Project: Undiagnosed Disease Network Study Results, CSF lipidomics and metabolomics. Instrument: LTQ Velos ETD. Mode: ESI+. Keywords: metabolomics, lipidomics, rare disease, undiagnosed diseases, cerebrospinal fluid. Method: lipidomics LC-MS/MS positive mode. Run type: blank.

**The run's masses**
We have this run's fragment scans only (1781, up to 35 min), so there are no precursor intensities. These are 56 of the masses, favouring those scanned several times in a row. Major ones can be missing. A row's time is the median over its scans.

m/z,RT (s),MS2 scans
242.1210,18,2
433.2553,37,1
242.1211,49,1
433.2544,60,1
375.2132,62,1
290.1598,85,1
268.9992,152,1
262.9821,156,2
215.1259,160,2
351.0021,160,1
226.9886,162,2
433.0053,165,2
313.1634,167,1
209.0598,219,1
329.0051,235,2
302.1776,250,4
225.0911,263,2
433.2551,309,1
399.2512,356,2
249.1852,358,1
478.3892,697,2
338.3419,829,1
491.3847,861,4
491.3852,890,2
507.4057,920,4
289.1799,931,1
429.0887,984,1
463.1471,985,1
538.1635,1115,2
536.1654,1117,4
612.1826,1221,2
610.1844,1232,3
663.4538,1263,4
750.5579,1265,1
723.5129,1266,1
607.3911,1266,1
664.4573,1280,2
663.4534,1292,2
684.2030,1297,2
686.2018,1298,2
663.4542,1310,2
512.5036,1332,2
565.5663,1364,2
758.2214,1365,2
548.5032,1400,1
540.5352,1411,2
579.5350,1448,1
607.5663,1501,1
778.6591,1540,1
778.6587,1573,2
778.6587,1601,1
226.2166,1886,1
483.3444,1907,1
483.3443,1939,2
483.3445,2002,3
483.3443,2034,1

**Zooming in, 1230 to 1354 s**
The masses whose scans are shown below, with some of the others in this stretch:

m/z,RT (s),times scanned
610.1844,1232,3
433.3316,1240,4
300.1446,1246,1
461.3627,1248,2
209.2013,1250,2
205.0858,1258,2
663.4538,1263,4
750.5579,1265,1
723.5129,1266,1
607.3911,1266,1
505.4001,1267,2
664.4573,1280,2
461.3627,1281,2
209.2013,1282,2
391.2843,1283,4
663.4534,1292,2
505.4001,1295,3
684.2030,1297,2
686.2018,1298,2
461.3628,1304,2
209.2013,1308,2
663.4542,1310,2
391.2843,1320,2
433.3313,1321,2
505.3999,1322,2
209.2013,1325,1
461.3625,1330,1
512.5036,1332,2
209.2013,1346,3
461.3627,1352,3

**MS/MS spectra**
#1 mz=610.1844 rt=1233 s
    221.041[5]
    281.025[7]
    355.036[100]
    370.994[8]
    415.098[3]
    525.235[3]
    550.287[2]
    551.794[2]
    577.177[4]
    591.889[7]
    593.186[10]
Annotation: Likely siloxane background ion. A better scan would help confirm this.

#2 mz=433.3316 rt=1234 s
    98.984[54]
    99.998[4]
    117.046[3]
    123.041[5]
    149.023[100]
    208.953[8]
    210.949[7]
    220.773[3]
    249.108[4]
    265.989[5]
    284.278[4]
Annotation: Ion formula probably C27H45O4+.
Fragment ions:
- 149.023 = C8H5O3+
Possible structures for C27H44O4 [M+H]+ (probability):
- 2-O-decyl 1-O-nonyl benzene-1,2-dicarboxylate, CCCCCCCCCCOC(=O)c1ccccc1C(=O)OCCCCCCCCC: 0.16
- something else: 0.84

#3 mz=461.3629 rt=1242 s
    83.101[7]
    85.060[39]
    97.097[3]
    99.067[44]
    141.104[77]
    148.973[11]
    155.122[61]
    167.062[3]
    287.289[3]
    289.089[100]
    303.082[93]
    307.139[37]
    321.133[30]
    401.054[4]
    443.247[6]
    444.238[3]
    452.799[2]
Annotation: The ion is C29H49O4+. A better scan would help confirm this. Much of the strong signal is not assigned to this ion.

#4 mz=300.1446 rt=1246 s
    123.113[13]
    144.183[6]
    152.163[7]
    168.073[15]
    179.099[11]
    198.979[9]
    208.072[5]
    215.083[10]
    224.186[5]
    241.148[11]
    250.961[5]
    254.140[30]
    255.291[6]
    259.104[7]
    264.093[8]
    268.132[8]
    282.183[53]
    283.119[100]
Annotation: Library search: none. Formula: undetermined. Precursor loses NH3 to 283.119, CH2O2 to 254.140.

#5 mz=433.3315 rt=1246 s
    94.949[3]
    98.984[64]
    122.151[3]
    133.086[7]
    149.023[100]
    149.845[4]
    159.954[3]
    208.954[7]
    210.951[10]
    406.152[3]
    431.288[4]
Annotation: Ion formula probably C27H45O4+.
Fragment ions:
- 149.023 = C8H5O3+
Possible structures for C27H44O4 [M+H]+ (probability):
- 2-O-decyl 1-O-nonyl benzene-1,2-dicarboxylate, CCCCCCCCCCOC(=O)c1ccccc1C(=O)OCCCCCCCCC: 0.16
- something else: 0.84

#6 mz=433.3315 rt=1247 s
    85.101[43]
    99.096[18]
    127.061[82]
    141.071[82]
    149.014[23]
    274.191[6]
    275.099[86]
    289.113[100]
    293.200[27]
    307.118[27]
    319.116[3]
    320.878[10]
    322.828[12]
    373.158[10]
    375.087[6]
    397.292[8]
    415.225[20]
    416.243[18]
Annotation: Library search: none. Formula: undetermined. Low-mass fragments fit 141.071 C11H9+, 85.101 C6H13+.

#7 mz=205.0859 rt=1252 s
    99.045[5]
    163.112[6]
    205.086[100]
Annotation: Ion formula probably C12H13O3+. A better scan would help confirm this.

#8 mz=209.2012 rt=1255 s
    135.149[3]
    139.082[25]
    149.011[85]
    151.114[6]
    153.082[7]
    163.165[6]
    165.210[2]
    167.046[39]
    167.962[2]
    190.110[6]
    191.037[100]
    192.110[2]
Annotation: The ion is C13H25N2+. A better scan would help confirm this. Much of the strong signal is not assigned to this ion.

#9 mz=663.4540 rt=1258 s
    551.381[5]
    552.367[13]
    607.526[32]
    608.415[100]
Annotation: [M+H]+ of C42H63O4P, probably Tris(2,4-di-tert-butylphenyl)phosphate, CC(C)(C)c1ccc(OP(=O)(Oc2ccc(C(C)(C)C)cc2C(C)(C)C)Oc2ccc(C(C)(C)C)cc2C(C)(C)C)c(C(C)(C)C)c1. A better scan would help confirm this.
Possible structures for C42H63O4P [M+H]+ (probability):
- Tris(2,4-di-tert-butylphenyl)phosphate, CC(C)(C)c1ccc(OP(=O)(Oc2ccc(C(C)(C)C)cc2C(C)(C)C)Oc2ccc(C(C)(C)C)cc2C(C)(C)C)c(C(C)(C)C)c1: 0.78
- something else: 0.22

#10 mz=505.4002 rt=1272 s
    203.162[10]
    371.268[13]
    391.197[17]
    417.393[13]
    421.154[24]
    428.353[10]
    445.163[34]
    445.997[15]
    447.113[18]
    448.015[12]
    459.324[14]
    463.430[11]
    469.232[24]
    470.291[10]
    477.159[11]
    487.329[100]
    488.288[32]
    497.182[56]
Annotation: Ion formula probably C30H53N2O4+. A better scan would help confirm this. Much of the strong signal is not assigned to this ion.

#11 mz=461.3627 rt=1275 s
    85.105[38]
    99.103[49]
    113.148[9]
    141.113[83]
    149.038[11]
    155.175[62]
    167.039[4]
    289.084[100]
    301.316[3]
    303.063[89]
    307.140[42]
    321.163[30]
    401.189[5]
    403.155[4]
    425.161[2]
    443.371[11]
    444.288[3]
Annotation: The ion is C29H49O4+. A better scan would help confirm this. Much of the strong signal is not assigned to this ion.

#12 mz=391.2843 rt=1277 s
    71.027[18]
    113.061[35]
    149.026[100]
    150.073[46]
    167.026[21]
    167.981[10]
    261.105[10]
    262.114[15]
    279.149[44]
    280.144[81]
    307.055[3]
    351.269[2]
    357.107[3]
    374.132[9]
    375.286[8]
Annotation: Ion formula probably C24H39O4+. Much of the strong signal is not assigned to this ion.

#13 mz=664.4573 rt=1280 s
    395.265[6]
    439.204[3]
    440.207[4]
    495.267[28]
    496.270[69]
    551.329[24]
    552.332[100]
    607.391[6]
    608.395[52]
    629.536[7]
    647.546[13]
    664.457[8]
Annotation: [M+H]+ of C42H63O4P; best candidate, uncertain: Tris(2,4-di-tert-butylphenyl)phosphate, CC(C)(C)c1ccc(OP(=O)(Oc2ccc(C(C)(C)C)cc2C(C)(C)C)Oc2ccc(C(C)(C)C)cc2C(C)(C)C)c(C(C)(C)C)c1. The selected precursor is its M+1 isotope peak.

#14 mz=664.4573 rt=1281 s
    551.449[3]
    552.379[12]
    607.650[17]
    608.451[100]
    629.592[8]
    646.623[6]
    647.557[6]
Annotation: The ion is C42H64O4P+. The selected precursor is its M+1 isotope peak.

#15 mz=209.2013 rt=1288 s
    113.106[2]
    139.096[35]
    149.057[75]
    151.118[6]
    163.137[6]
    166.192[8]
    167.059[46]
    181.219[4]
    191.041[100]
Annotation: The ion is C13H25N2+. A better scan would help confirm this. Much of the strong signal is not assigned to this ion.

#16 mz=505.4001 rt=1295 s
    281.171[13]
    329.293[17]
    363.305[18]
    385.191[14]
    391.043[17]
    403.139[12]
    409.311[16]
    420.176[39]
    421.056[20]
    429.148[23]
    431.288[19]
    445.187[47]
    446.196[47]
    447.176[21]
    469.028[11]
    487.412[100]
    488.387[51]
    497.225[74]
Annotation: Ion formula probably C30H53N2O4+. A better scan would help confirm this. Much of the strong signal is not assigned to this ion.

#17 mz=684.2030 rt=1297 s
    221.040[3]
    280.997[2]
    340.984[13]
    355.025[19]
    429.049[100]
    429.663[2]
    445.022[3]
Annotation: Likely siloxane background ion. A better scan would help confirm this.

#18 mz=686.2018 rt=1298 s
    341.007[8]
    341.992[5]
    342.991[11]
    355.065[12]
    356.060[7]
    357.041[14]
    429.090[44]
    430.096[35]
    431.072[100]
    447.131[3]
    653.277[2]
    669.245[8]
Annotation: Likely siloxane background ion. A better scan would help confirm this.

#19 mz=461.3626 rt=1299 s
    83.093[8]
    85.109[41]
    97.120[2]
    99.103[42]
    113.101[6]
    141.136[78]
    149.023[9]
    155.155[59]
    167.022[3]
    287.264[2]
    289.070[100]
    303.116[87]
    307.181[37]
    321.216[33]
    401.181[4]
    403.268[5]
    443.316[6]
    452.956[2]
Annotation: The ion is C29H49O4+. A better scan would help confirm this. Much of the strong signal is not assigned to this ion.

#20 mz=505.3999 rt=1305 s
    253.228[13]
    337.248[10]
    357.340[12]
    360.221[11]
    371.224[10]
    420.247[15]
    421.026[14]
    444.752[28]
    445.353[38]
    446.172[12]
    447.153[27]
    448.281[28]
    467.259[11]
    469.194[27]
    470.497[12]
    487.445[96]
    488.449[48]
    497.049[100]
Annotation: Ion formula probably C30H53N2O4+. A better scan would help confirm this. Much of the strong signal is not assigned to this ion.

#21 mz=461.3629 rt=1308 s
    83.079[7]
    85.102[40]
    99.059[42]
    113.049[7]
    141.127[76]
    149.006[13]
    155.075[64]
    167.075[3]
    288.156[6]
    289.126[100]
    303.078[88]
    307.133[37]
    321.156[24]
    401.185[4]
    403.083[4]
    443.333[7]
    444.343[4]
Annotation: The ion is C29H49O4+. A better scan would help confirm this. Much of the strong signal is not assigned to this ion.

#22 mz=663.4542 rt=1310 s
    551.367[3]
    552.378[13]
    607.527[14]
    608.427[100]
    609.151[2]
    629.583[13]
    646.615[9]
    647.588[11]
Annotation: The ion is C42H64O4P+. A better scan would help confirm this.

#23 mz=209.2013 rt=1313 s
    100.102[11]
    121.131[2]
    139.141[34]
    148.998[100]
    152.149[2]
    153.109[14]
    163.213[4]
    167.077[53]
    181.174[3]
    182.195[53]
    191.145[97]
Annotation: The ion is C13H25N2+. A better scan would help confirm this. Much of the strong signal is not assigned to this ion.

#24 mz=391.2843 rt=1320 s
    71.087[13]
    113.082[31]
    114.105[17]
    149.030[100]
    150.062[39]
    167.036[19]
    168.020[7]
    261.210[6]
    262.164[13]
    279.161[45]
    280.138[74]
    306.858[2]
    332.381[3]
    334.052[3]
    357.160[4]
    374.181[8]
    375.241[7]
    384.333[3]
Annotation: Ion formula probably C24H39O4+. Much of the strong signal is not assigned to this ion.

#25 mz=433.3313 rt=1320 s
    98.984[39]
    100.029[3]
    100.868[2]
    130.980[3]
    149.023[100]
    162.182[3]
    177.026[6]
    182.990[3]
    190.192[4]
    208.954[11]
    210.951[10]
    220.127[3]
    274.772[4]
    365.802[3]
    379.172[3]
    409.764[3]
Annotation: Ion formula probably C27H45O4+.
Fragment ions:
- 149.023 = C8H5O3+
Possible structures for C27H44O4 [M+H]+ (probability):
- 2-O-decyl 1-O-nonyl benzene-1,2-dicarboxylate, CCCCCCCCCCOC(=O)c1ccccc1C(=O)OCCCCCCCCC: 0.16
- something else: 0.84

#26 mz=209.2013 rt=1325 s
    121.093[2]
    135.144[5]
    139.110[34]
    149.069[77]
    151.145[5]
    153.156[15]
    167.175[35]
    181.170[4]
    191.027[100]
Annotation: The ion is C13H25N2+. A better scan would help confirm this. Much of the strong signal is not assigned to this ion.

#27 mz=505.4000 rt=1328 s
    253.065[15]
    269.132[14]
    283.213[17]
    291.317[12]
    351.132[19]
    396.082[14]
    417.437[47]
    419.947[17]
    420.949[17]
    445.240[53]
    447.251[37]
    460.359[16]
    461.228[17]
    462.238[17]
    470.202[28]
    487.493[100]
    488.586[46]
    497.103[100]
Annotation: Ion formula probably C30H53N2O4+. A better scan would help confirm this. Much of the strong signal is not assigned to this ion.

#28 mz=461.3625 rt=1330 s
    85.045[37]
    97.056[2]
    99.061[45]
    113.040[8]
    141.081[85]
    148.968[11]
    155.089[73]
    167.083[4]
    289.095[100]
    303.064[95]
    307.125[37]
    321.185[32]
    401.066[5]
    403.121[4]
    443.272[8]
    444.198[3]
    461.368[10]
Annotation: The ion is C29H49O4+. A better scan would help confirm this. Much of the strong signal is not assigned to this ion.

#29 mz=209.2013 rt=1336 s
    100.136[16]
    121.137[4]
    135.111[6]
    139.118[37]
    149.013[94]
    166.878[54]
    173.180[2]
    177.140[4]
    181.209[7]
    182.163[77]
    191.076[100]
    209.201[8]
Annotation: The ion is C13H25N2+. A better scan would help confirm this. Much of the strong signal is not assigned to this ion.

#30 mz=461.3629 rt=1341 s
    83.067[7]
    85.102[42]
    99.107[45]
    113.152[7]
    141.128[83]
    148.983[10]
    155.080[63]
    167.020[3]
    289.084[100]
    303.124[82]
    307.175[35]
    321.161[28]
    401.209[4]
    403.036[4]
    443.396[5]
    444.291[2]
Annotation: The ion is C29H49O4+. A better scan would help confirm this. Much of the strong signal is not assigned to this ion.

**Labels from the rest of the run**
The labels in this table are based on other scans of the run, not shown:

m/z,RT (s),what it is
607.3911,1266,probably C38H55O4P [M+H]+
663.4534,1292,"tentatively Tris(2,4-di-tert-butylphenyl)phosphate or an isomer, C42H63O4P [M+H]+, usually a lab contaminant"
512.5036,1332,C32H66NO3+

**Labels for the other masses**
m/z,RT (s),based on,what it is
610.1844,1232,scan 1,probably a siloxane background ion
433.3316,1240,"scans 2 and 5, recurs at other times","tentatively C27H45O4+ (perhaps background, or a peak's tail)"
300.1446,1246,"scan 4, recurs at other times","unassigned (perhaps background, or a peak's tail)"
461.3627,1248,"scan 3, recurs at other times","probably C29H49O4+ (the spectrum may be mixed) (perhaps background, or a peak's tail)"
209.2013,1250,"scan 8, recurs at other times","probably C13H25N2+ (the spectrum may be mixed) (perhaps background, or a peak's tail)"
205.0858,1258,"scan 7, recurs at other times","tentatively C12H13O3+ (perhaps background, or a peak's tail)"
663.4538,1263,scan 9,"likely Tris(2,4-di-tert-butylphenyl)phosphate, C42H63O4P [M+H]+, usually a lab contaminant"
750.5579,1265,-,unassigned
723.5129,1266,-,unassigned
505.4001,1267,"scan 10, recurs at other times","tentatively C30H53N2O4+ (the spectrum may be mixed) (perhaps background, or a peak's tail)"
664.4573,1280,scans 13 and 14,perhaps an isotope peak of C42H64O4P+
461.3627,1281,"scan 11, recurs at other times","probably C29H49O4+ (the spectrum may be mixed) (perhaps background, or a peak's tail)"
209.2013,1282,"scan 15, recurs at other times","probably C13H25N2+ (the spectrum may be mixed) (perhaps background, or a peak's tail)"
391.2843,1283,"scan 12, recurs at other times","tentatively C24H39O4+ (the spectrum may be mixed) (perhaps background, or a peak's tail)"
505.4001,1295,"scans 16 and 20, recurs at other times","tentatively C30H53N2O4+ (the spectrum may be mixed) (perhaps background, or a peak's tail)"
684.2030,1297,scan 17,probably a siloxane background ion
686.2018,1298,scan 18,probably a siloxane background ion
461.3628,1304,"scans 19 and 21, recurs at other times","probably C29H49O4+ (the spectrum may be mixed) (perhaps background, or a peak's tail)"
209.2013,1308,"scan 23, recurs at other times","probably C13H25N2+ (the spectrum may be mixed) (perhaps background, or a peak's tail)"
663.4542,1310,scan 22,probably C42H64O4P+
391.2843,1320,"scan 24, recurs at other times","tentatively C24H39O4+ (the spectrum may be mixed) (perhaps background, or a peak's tail)"
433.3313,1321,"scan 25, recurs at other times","tentatively C27H45O4+ (perhaps background, or a peak's tail)"
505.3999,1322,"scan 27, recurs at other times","tentatively C30H53N2O4+ (the spectrum may be mixed) (perhaps background, or a peak's tail)"
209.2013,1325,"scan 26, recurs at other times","probably C13H25N2+ (the spectrum may be mixed) (perhaps background, or a peak's tail)"
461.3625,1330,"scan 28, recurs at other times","probably C29H49O4+ (the spectrum may be mixed) (perhaps background, or a peak's tail)"
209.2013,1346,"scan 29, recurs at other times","probably C13H25N2+ (the spectrum may be mixed) (perhaps background, or a peak's tail)"
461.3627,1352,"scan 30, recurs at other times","probably C29H49O4+ (the spectrum may be mixed) (perhaps background, or a peak's tail)"